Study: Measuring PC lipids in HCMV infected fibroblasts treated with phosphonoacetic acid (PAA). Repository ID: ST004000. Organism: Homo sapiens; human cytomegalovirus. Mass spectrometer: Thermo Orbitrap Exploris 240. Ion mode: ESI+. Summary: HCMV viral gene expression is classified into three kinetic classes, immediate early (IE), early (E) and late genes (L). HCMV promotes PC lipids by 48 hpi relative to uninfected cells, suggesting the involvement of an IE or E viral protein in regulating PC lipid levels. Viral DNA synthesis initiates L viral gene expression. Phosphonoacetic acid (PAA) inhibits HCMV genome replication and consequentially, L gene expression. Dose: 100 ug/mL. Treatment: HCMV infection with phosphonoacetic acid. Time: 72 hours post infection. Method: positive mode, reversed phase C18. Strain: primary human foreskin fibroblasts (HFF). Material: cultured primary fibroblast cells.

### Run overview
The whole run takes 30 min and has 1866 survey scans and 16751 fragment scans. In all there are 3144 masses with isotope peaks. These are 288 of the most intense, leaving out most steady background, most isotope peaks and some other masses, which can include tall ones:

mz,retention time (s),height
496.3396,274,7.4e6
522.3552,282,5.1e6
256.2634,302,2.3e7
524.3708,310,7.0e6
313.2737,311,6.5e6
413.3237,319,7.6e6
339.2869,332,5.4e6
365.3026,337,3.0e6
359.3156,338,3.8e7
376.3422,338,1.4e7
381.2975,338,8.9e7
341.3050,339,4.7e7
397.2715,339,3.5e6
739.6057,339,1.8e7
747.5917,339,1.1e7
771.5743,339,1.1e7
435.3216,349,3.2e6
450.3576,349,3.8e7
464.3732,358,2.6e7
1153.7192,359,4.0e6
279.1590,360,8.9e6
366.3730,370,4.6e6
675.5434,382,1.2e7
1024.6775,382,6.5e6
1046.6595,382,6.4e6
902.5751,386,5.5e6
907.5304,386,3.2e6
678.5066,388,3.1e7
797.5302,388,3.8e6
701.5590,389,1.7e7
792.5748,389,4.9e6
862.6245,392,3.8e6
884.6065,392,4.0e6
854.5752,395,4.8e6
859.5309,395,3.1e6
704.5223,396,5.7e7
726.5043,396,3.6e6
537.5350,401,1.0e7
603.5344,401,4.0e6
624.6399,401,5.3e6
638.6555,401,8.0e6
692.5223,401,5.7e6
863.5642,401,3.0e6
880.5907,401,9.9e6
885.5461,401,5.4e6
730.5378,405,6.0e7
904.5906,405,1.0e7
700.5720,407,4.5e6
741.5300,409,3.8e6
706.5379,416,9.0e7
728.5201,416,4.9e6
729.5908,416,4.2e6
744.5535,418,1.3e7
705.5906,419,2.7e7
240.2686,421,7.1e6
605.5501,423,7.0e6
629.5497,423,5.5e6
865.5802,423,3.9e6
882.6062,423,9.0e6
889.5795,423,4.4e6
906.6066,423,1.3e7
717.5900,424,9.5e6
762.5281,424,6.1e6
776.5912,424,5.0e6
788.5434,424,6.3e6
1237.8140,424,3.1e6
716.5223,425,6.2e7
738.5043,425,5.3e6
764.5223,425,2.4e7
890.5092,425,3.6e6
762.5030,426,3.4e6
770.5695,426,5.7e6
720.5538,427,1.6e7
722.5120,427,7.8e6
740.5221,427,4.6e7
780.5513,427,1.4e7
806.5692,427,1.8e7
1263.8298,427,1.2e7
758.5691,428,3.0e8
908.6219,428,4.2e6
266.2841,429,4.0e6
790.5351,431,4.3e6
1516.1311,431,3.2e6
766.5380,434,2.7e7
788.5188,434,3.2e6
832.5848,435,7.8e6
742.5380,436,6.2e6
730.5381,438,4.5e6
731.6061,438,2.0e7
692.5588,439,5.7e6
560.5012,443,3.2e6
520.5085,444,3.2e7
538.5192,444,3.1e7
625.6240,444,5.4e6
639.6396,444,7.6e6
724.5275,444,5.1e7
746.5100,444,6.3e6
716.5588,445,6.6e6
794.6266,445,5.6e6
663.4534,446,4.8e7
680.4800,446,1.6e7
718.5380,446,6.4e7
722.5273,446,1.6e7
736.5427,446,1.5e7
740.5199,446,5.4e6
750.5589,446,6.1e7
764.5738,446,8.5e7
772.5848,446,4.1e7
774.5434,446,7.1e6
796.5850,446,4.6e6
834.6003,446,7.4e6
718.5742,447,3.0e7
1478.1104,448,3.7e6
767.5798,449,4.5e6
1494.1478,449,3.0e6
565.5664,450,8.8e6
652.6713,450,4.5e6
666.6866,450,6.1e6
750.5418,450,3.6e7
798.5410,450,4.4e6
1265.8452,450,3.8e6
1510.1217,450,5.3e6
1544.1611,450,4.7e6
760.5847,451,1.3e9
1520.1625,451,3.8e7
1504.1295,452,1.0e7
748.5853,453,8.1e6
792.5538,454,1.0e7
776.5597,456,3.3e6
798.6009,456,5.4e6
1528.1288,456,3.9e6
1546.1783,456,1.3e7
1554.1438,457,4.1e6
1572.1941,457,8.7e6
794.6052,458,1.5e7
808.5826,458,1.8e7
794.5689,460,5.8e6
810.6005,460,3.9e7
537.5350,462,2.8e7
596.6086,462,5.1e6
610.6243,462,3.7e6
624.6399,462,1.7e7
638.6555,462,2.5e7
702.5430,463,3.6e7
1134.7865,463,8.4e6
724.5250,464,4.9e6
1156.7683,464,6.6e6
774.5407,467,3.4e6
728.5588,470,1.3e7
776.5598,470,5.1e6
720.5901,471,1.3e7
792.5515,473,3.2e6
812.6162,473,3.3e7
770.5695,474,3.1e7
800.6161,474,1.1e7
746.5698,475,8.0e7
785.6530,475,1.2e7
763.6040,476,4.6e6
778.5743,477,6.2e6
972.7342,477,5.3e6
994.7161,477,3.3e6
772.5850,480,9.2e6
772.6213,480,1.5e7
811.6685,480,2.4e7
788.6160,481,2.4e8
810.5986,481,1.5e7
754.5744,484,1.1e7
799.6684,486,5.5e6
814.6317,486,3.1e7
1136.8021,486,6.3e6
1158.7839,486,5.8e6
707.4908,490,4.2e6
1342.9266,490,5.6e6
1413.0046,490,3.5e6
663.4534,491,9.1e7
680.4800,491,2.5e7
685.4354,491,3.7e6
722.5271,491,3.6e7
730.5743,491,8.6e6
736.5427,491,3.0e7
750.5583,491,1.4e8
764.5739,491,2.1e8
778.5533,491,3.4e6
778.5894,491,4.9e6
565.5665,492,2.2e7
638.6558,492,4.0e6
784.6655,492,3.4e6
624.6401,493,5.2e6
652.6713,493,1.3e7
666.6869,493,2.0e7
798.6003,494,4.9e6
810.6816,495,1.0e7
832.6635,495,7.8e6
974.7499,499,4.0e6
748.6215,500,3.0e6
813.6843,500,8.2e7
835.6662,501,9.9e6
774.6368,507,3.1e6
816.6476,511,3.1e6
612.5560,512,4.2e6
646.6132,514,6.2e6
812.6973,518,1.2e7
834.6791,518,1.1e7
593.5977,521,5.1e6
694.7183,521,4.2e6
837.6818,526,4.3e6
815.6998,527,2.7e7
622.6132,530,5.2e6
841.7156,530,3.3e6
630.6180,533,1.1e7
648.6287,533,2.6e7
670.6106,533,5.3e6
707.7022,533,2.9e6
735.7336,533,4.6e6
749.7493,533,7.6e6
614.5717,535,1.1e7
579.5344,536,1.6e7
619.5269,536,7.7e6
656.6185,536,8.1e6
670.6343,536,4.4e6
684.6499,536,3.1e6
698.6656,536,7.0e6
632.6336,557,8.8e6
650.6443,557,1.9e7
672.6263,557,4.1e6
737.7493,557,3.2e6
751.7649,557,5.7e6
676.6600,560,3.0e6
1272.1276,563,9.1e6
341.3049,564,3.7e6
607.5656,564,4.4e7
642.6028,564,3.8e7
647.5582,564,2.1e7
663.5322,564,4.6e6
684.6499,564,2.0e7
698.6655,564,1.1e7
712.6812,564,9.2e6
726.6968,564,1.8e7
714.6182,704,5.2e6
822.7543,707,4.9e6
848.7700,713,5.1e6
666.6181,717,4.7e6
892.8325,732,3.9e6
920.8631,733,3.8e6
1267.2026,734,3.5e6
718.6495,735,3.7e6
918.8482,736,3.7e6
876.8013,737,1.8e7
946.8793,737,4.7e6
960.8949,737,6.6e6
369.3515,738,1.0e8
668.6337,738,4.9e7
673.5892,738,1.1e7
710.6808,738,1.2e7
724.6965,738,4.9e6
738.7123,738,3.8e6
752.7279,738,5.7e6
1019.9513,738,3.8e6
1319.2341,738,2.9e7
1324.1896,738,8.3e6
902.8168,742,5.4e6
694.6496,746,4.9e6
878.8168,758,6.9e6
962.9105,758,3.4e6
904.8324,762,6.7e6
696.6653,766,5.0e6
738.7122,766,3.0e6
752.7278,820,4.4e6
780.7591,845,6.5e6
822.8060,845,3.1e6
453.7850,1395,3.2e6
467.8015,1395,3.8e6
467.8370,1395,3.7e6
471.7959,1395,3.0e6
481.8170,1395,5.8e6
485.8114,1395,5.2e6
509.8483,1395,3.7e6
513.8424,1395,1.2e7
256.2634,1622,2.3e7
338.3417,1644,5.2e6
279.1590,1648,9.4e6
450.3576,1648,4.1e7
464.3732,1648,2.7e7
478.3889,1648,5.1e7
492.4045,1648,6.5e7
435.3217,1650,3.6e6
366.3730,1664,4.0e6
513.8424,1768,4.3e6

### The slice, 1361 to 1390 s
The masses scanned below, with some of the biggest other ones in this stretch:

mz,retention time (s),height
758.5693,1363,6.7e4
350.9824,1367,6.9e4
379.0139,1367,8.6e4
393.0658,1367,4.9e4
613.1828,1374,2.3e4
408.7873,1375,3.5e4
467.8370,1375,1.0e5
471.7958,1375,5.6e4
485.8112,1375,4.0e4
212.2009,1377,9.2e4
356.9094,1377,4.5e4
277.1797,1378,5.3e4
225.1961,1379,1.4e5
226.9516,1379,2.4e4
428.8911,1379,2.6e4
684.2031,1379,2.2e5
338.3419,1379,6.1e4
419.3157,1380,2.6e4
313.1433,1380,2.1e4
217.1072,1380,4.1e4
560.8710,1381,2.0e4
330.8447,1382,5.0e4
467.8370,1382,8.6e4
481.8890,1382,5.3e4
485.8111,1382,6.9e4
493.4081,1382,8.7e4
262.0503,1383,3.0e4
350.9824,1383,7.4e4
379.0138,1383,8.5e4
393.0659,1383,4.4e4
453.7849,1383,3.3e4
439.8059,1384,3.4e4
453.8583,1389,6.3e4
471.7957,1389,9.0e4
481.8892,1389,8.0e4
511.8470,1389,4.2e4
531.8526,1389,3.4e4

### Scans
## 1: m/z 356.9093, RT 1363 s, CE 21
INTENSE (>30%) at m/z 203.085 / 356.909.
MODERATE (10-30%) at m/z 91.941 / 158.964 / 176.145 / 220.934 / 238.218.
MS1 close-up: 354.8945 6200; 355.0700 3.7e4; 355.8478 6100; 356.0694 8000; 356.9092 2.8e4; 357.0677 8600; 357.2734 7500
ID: Reads as inorganic or metal-containing ion.

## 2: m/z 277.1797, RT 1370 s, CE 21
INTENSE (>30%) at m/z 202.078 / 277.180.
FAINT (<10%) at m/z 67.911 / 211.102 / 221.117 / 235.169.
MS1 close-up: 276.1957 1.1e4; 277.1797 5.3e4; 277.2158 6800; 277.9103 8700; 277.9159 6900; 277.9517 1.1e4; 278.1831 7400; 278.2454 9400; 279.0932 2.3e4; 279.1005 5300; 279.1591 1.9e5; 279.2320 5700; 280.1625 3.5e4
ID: Ion formula C17H25O3+; adduct and structure open. A better scan would help confirm this.

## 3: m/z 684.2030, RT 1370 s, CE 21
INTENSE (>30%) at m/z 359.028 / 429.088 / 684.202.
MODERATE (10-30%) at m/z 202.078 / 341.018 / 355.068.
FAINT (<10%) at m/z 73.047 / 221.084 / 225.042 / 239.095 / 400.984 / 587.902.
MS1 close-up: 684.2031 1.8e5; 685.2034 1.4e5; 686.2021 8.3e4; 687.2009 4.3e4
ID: Reads as siloxane background ion.

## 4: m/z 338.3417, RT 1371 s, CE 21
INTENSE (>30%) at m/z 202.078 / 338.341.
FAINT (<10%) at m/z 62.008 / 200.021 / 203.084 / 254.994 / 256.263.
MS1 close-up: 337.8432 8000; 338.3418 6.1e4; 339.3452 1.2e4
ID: Best ion formula, uncertain: C22H44NO+. A better scan would help confirm this.

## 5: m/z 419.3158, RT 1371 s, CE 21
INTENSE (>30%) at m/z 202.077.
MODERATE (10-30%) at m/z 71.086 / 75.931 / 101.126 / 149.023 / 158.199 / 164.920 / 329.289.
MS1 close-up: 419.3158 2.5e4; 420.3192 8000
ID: Best ion formula, uncertain: C26H43O4+. A better scan would help confirm this.

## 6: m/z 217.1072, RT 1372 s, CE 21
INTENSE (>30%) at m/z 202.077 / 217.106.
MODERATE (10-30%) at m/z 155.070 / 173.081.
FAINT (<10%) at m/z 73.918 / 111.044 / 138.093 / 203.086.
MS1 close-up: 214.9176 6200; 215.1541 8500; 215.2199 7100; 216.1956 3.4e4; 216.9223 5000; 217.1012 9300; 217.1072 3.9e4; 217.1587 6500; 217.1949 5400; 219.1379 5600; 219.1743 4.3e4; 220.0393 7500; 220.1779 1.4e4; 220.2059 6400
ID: Best ion formula, uncertain: C10H17O5+. This spectrum alone may not be enough to confirm it.

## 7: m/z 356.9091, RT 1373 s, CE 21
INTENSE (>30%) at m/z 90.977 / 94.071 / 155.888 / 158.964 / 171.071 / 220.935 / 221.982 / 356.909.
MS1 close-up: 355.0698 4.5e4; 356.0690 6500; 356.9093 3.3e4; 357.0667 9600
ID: Reads as inorganic or metal-containing ion.

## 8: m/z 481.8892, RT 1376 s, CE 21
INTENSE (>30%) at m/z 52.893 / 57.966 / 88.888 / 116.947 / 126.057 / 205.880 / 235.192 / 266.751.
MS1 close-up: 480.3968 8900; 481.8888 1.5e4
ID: Reads as inorganic or metal-containing ion.

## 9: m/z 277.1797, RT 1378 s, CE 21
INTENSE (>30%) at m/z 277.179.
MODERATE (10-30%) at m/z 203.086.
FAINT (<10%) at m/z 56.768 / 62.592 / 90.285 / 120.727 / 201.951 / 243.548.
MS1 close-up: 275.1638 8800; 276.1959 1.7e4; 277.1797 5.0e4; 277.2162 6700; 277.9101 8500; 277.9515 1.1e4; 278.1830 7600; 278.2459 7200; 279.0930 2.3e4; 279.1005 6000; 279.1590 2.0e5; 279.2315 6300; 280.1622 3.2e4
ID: Ion formula C17H25O3+; adduct and structure open. A better scan would help confirm this.

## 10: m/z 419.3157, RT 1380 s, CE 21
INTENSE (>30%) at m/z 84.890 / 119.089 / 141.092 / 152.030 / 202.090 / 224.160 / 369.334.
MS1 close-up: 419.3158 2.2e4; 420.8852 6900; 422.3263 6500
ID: Best ion formula, uncertain: C26H43O4+. A better scan would help confirm this. Some main peaks are unassigned, so the spectrum may be mixed.

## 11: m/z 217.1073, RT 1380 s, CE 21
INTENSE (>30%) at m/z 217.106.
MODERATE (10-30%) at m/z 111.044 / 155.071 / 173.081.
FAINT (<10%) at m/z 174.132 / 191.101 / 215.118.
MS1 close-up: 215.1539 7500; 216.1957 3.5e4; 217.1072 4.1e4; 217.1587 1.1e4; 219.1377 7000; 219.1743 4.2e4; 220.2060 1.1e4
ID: Best ion formula, uncertain: C10H17O5+. This spectrum alone may not be enough to confirm it.
Possible structures (probability):
- bis(2-hydroxyethyl) hexanedioate, O=C(CCCCC(=O)OCCO)OCCO as [M+H-H2O]+ (0.09)
- Lactone G (AA-DEG), O=C1CCCCC(=O)OCCOCCO1 as [M+H]+ (0.09)
- 6-[2-(2-hydroxyethoxy)ethoxy]-6-oxohexanoic acid, O=C(O)CCCCC(=O)OCCOCCO as [M+H-H2O]+ (0.06)
- none of these (0.76)
Peaks:
- m/z 111.044 C6H7O2+
- m/z 155.071 C8H11O3+ (loss of C2H6O2)
- m/z 173.081 C8H13O4+ (loss of C2H4O)
- m/z 217.106 precursor

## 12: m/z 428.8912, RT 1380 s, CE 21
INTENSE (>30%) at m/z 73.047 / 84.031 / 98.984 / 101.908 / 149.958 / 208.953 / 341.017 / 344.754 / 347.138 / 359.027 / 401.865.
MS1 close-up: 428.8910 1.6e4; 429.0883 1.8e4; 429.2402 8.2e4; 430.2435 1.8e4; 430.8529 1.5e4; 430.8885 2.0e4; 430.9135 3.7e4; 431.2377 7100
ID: Best ion formula, uncertain: C9H16Cl6O4P+. The spectrum may be mixed.

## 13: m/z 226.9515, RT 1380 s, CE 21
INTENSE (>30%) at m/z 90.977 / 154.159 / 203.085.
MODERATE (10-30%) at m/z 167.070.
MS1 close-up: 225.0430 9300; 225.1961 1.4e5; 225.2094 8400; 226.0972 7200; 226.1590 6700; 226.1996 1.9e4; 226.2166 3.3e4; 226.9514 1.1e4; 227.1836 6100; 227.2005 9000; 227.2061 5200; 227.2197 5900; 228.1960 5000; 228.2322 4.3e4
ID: Reads as salt cluster ion. A better scan would help confirm this. The spectrum may be mixed.

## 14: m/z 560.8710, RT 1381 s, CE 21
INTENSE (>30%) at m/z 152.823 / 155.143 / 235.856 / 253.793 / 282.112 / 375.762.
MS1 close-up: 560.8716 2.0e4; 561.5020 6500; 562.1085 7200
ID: Reads as inorganic or metal-containing ion.

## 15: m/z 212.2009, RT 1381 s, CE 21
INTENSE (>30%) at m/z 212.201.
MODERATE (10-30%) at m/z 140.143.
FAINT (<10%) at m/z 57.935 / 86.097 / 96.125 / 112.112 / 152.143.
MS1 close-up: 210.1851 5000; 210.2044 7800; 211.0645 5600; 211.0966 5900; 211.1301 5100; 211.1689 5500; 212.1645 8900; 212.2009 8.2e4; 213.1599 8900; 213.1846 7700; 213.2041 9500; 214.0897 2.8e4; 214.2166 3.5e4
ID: Ion formula C13H26NO+; adduct and structure open.
Peaks:
- m/z 86.097 C5H12N+
- m/z 112.112 C7H14N+
- m/z 140.143 C9H18N+ (loss of C4H8O)
- m/z 152.143 C10H18N+ (loss of C3H8O)
- m/z 212.201 precursor

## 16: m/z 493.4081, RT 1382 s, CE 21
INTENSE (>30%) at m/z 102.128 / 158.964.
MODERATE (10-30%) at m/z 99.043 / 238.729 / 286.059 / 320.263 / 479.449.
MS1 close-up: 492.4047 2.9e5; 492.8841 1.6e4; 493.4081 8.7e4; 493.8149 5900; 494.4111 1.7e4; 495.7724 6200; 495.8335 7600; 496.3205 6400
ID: Best ion formula, uncertain: C30H54NO4+. What was isolated is the M+1 isotope of that ion.

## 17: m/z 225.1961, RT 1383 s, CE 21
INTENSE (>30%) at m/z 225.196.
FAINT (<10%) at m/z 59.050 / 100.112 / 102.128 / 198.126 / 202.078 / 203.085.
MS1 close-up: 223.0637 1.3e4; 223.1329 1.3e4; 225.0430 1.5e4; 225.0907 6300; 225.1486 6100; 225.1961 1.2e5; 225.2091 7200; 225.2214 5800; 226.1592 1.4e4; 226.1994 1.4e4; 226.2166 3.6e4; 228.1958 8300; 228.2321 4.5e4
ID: Best ion formula, uncertain: C13H25N2O+.

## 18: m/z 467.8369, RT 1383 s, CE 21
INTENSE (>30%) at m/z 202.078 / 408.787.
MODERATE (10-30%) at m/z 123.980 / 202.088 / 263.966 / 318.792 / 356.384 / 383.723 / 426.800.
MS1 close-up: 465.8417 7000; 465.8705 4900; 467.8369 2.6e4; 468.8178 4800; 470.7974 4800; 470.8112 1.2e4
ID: Reads as inorganic or metal-containing ion. A better scan would help confirm this.

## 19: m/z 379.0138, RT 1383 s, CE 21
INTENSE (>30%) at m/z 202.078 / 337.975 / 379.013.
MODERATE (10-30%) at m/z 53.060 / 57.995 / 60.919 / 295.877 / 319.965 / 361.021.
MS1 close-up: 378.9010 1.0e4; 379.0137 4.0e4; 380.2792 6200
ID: Reads as inorganic or metal-containing ion. A better scan would help confirm this.

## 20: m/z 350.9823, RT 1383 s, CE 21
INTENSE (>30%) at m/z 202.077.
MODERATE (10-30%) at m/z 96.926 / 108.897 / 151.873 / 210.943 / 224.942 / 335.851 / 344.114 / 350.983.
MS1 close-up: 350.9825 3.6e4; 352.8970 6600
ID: Reads as inorganic or metal-containing ion.

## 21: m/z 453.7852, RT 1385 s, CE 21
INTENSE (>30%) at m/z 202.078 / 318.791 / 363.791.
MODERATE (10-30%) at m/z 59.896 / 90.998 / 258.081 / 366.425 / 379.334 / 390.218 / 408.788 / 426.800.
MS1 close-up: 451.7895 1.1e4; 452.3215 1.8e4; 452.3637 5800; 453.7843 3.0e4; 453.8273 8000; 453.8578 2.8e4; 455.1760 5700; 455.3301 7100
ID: Reads as inorganic or metal-containing ion. A better scan would help confirm this. The spectrum may be mixed.

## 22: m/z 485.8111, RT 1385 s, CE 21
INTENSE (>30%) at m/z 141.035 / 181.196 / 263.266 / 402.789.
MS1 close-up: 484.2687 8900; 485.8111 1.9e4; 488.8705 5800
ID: Reads as inorganic or metal-containing ion. A better scan would help confirm this.

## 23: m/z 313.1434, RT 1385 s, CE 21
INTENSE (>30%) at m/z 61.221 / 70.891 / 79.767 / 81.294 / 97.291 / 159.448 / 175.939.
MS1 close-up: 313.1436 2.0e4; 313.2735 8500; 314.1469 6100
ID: Best ion formula, uncertain: C19H21O4+. A better scan would help confirm this. Some main peaks are unassigned, so the spectrum may be mixed.

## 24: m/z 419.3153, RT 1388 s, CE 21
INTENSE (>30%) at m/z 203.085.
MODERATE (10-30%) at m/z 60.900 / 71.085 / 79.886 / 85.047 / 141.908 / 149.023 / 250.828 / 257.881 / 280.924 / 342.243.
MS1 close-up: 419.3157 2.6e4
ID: Best ion formula, uncertain: C26H43O4+.

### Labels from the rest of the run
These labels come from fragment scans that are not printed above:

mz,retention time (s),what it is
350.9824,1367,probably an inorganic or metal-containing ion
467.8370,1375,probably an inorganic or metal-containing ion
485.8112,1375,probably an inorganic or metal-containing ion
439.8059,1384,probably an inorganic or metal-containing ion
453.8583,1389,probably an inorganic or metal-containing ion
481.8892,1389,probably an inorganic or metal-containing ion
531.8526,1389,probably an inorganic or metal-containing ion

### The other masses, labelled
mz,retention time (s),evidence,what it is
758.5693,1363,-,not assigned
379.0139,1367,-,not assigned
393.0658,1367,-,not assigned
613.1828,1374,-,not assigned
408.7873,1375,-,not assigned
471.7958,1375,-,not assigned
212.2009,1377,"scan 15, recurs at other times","C13H26NO+ (perhaps background, or a peak's tail)"
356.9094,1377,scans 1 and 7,probably an inorganic or metal-containing ion
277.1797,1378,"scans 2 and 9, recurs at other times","probably C17H25O3+ (perhaps background, or a peak's tail)"
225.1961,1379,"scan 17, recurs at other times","tentatively C13H25N2O+ (perhaps background, or a peak's tail)"
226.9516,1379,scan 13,probably a salt cluster ion
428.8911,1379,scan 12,tentatively C9H16Cl6O4P+ (the spectrum may be mixed)
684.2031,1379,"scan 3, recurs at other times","probably a siloxane background ion (perhaps background, or a peak's tail)"
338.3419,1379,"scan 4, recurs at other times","tentatively C22H44NO+ (perhaps background, or a peak's tail)"
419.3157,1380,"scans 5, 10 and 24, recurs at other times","tentatively C26H43O4+ (perhaps background, or a peak's tail)"
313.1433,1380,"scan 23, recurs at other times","tentatively C19H21O4+ (the spectrum may be mixed) (perhaps background, or a peak's tail)"
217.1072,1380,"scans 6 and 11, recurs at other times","tentatively C10H17O5+ (perhaps background, or a peak's tail)"
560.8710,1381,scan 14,probably an inorganic or metal-containing ion
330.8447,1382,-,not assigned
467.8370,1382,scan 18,probably an inorganic or metal-containing ion
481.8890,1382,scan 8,probably an inorganic or metal-containing ion
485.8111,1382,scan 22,probably an inorganic or metal-containing ion
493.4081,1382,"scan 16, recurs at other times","perhaps an isotope peak of C30H54NO4+ (perhaps background, or a peak's tail)"
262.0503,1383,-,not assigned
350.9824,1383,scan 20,probably an inorganic or metal-containing ion
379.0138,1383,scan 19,probably an inorganic or metal-containing ion
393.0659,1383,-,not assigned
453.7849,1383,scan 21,probably an inorganic or metal-containing ion
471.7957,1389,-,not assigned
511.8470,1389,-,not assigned